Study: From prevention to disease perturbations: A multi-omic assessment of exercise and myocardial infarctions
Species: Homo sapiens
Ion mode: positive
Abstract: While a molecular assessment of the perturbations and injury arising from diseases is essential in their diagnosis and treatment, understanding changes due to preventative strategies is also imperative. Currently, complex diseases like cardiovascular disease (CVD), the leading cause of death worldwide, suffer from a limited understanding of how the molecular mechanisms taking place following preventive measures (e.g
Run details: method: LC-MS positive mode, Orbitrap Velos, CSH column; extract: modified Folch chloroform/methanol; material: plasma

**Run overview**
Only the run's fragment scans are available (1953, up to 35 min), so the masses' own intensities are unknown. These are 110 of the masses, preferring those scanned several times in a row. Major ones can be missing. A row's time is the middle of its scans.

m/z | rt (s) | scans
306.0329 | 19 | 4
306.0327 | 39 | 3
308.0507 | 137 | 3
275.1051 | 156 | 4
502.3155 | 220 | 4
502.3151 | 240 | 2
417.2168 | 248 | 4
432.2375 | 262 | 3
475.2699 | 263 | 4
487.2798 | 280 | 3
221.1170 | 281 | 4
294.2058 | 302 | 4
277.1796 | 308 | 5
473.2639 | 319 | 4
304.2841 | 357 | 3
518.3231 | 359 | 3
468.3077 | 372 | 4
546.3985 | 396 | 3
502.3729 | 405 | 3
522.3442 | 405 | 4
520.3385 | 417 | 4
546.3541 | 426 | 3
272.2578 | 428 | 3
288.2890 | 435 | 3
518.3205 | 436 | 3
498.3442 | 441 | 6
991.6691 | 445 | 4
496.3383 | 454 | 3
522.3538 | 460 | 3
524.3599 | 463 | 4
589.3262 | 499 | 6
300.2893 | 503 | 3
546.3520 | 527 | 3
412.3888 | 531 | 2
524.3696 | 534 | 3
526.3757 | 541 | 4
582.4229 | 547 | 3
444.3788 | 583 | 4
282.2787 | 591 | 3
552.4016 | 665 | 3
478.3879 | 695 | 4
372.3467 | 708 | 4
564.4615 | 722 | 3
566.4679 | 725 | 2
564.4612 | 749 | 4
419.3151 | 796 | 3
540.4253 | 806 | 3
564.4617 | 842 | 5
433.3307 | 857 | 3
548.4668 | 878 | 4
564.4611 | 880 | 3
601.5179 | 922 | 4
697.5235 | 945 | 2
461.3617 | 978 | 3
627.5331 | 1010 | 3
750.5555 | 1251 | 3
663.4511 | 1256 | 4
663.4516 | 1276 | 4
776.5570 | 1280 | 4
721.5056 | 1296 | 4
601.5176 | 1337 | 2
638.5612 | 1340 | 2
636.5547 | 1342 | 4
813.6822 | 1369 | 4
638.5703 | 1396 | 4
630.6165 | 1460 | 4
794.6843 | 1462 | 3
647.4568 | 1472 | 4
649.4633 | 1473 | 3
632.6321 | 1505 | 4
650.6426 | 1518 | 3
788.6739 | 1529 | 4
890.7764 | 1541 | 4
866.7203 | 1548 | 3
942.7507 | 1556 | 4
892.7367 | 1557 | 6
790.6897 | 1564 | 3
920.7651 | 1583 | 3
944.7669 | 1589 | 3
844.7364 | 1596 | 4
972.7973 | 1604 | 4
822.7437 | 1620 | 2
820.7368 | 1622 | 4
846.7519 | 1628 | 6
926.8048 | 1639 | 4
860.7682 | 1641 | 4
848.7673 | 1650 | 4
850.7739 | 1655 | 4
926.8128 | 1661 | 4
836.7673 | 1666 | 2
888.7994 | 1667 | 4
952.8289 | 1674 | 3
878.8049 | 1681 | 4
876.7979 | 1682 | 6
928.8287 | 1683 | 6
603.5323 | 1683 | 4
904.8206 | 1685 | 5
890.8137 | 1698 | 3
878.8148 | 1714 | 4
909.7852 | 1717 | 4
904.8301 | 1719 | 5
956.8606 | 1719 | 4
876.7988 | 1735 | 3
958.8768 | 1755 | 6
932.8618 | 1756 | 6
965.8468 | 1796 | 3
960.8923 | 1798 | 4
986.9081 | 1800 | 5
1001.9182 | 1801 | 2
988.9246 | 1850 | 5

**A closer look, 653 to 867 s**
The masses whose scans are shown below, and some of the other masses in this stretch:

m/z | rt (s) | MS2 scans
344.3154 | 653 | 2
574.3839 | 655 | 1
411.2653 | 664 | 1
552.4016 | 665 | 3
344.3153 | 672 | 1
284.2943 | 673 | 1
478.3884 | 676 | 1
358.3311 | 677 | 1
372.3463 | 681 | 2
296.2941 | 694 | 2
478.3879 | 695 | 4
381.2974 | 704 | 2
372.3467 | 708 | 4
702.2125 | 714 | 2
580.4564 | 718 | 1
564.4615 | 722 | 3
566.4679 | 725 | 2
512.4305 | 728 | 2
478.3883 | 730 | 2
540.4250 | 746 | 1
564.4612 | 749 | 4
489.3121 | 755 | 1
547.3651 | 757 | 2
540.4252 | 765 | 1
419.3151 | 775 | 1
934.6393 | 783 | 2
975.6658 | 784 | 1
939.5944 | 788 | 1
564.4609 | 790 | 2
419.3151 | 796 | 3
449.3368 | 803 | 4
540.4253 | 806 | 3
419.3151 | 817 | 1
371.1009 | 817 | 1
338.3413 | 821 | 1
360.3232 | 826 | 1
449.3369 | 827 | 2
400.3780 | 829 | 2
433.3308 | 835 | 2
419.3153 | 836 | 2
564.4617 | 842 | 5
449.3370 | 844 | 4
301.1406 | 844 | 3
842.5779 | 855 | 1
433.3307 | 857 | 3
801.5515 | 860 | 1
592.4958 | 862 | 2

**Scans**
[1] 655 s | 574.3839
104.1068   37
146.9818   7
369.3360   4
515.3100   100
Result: Likely formula C28H58NO7P ([M+Na]+, ion C28H58NNaO7P+). Estimated probability 0.82.
Peak formulas, by exact mass: 104.1068 C5H14NO+; 146.9818 C2H5NaO4P+; 369.3360 C23H45O3+; 515.3100 C25H49NaO7P+ loss of C3H9N

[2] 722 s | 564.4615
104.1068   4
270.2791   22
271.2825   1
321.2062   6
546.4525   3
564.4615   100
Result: Ion C34H62NO5+; neutral C34H61NO5, RDBE 5; structure open.
Peak formulas, by exact mass: 104.1068 C5H14NO+; 270.2791 C17H36NO+; 321.2062 C19H29O4+; 546.4525 C34H60NO4+ loss of H2O; 564.4615 C34H62NO5+ precursor

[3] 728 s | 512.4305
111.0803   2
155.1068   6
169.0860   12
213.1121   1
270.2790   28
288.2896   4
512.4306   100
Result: Best formula C30H57NO5 as [M+H]+; not identified further.
Peak formulas, by exact mass: 111.0803 C7H11O+; 155.1068 C9H15O2+; 169.0860 C9H13O3+; 213.1121 C11H17O4+; 270.2790 C17H36NO+; 288.2896 C17H38NO2+; 512.4306 C30H58NO5+ precursor

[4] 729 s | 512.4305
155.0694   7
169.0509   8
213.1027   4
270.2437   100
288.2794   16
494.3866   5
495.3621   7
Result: Candidate ion formulas, none certain: C30H58NO5+, score 0.44.

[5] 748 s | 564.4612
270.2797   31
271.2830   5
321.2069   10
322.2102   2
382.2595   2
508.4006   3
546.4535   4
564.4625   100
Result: Best formula C34H61NO5 as [M+H]+; not identified further.
Peak formulas, by exact mass: 270.2797 C17H36NO+; 321.2069 C19H29O4+; 382.2595 C21H36NO5+; 508.4006 C30H54NO5+ loss of C4H8; 546.4535 C34H60NO4+ loss of H2O; 564.4625 C34H62NO5+ precursor

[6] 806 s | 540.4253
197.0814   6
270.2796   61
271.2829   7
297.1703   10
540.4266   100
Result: C31H58NO6+ fits the precursor's mass; [M+H]+ of C31H57NO6. Structure not assigned.
Peak formulas, by exact mass: 197.0814 C10H13O4+; 270.2796 C17H36NO+; 297.1703 C16H25O5+; 540.4266 C31H58NO6+ precursor

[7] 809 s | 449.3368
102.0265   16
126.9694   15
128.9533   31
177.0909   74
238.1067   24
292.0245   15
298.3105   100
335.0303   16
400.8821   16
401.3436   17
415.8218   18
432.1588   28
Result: Ion formula probably C26H45N2O4+. Estimated probability 0.56.
Candidates for C26H41NO4 [M+NH4]+, with the chance of each: Malyngamide H, C=C(CCNC(=O)CCC=CCC(CCCCCCC)OC)C12OC1CC=C(C)C2=O: 29%; something else: 71%
Peak formulas, by exact mass: 177.0909 C11H13O2+; 238.1067 C12H16NO4+; 298.3105 C19H40NO+

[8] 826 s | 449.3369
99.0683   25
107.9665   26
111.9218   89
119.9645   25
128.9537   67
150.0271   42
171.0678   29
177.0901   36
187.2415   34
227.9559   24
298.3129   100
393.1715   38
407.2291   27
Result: Ion formula probably C26H45N2O4+. A better scan would help confirm this.

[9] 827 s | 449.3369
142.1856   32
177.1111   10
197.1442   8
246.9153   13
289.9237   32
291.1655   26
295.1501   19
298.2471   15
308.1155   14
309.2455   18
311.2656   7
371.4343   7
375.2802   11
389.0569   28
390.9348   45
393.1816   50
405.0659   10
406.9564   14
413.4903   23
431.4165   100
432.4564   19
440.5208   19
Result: Ion formula probably C26H45N2O4+. A better scan would help confirm this. Some main peaks are unassigned, so the spectrum may be mixed.

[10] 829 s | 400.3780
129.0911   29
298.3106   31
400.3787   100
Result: Ion formula probably C24H50NO3+. Estimated probability 0.74.
Peak formulas, by exact mass: 129.0911 C7H13O2+; 298.3106 C19H40NO+; 400.3787 C24H50NO3+ precursor

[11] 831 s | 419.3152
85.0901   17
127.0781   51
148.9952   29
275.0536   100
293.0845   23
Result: Ion formula probably C26H43O4+. A better scan would help confirm this. Some main peaks are unassigned, so the spectrum may be mixed.

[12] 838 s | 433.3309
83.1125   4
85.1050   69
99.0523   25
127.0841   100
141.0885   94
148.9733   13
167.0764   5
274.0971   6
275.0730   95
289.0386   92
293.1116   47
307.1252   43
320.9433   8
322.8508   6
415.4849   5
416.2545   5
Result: Ion formula probably C27H45O4+. A better scan would help confirm this. Some main peaks are unassigned, so the spectrum may be mixed.

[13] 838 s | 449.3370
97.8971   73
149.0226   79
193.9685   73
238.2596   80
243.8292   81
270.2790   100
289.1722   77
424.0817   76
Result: Ion formula probably C26H45N2O4+. A better scan would help confirm this.

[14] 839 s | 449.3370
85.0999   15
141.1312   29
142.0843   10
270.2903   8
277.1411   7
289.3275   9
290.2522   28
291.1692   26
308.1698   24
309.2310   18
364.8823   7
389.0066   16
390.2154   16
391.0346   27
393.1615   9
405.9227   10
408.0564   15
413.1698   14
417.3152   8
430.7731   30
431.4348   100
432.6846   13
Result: Ion formula probably C26H45N2O4+. A better scan would help confirm this. Some main peaks are unassigned, so the spectrum may be mixed.

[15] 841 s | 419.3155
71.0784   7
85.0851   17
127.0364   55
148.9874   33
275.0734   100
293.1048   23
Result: Ion formula probably C26H43O4+. A better scan would help confirm this. Some main peaks are unassigned, so the spectrum may be mixed.

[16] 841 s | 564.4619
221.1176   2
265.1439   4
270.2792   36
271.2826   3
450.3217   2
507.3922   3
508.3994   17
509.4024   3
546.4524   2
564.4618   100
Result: C34H62NO5+ fits the precursor's mass; [M+H]+ of C34H61NO5. Structure not assigned.
Peak formulas, by exact mass: 221.1176 C13H17O3+; 265.1439 C15H21O4+; 270.2792 C17H36NO+; 450.3217 C26H44NO5+; 508.3994 C30H54NO5+ loss of C4H8; 546.4524 C34H60NO4+ loss of H2O; 564.4618 C34H62NO5+ precursor

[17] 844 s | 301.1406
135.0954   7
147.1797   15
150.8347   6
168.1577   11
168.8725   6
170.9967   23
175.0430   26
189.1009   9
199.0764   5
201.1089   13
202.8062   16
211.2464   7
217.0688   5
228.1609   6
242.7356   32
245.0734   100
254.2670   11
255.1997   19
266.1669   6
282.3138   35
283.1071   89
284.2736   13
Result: Ion formula probably C16H22NaO4+.

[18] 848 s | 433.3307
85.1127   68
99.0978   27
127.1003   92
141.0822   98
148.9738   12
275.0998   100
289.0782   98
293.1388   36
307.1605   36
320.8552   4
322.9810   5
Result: Ion formula probably C27H45O4+. A better scan would help confirm this. Some main peaks are unassigned, so the spectrum may be mixed.

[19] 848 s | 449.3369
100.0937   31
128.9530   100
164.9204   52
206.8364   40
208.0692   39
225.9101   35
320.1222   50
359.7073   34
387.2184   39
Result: Ion formula probably C26H45N2O4+. A better scan would help confirm this.

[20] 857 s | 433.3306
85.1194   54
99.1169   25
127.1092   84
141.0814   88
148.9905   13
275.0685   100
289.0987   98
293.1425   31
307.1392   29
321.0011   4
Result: Ion formula probably C27H45O4+. A better scan would help confirm this. Some main peaks are unassigned, so the spectrum may be mixed.

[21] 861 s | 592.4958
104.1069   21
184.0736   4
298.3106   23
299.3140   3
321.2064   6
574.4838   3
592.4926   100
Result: Low-mass fragments fit 104.1069 C5H14NO+. Candidate ion formulas, none certain: C33H70NO5S+, score 0.18.

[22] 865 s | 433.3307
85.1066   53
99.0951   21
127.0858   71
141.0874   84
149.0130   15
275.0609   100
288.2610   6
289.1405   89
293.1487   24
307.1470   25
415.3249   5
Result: Ion formula probably C27H45O4+. A better scan would help confirm this. Some main peaks are unassigned, so the spectrum may be mixed.

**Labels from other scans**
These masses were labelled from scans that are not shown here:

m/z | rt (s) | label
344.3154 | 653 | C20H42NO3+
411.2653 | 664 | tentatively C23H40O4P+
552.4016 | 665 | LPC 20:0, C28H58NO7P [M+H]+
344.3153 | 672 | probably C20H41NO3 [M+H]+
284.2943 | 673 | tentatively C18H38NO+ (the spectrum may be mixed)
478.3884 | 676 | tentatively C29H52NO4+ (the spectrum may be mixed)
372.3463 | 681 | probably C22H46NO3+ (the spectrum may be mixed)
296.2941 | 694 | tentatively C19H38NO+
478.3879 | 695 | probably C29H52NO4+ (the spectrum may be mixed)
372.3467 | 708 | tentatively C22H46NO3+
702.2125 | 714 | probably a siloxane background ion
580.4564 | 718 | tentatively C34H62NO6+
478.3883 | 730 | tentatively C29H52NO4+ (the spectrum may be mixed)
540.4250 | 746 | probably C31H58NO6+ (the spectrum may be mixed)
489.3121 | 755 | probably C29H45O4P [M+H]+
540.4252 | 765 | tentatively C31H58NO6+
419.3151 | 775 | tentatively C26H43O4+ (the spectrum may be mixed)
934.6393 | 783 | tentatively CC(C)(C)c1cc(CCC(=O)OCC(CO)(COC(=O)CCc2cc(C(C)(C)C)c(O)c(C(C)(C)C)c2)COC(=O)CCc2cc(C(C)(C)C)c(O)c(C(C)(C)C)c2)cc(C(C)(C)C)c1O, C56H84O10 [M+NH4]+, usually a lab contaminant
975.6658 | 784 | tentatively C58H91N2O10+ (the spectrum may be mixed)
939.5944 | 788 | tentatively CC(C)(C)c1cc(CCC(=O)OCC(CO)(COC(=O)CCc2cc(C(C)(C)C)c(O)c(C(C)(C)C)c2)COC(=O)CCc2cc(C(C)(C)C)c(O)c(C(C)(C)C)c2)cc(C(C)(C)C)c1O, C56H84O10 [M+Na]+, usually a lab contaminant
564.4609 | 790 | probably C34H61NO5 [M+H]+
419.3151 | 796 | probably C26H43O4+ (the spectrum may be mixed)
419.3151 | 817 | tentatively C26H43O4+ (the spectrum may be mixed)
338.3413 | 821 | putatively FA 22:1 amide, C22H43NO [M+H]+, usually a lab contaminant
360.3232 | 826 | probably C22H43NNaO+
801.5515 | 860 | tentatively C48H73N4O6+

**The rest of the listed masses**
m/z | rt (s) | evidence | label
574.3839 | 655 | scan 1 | probably C28H58NO7P [M+Na]+
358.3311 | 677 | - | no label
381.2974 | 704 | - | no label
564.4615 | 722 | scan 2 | C34H62NO5+
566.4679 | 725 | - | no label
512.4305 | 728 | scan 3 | probably C30H57NO5 [M+H]+
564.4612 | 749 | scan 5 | probably C34H61NO5 [M+H]+
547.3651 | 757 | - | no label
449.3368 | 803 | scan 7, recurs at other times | tentatively C26H45N2O4+ (perhaps background, or a peak's tail)
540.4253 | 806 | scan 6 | probably C31H57NO6 [M+H]+
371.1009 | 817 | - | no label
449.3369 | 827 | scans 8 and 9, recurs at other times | tentatively C26H45N2O4+ (perhaps background, or a peak's tail)
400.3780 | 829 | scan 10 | tentatively C24H50NO3+
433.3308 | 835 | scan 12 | tentatively C27H45O4+ (the spectrum may be mixed)
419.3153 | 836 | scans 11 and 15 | tentatively C26H43O4+ (the spectrum may be mixed)
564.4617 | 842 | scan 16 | probably C34H61NO5 [M+H]+
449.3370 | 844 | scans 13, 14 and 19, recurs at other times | tentatively C26H45N2O4+ (perhaps background, or a peak's tail)
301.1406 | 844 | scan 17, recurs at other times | tentatively C16H22NaO4+ (perhaps background, or a peak's tail)
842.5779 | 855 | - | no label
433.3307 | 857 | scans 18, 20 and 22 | tentatively C27H45O4+ (the spectrum may be mixed)
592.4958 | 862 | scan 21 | no label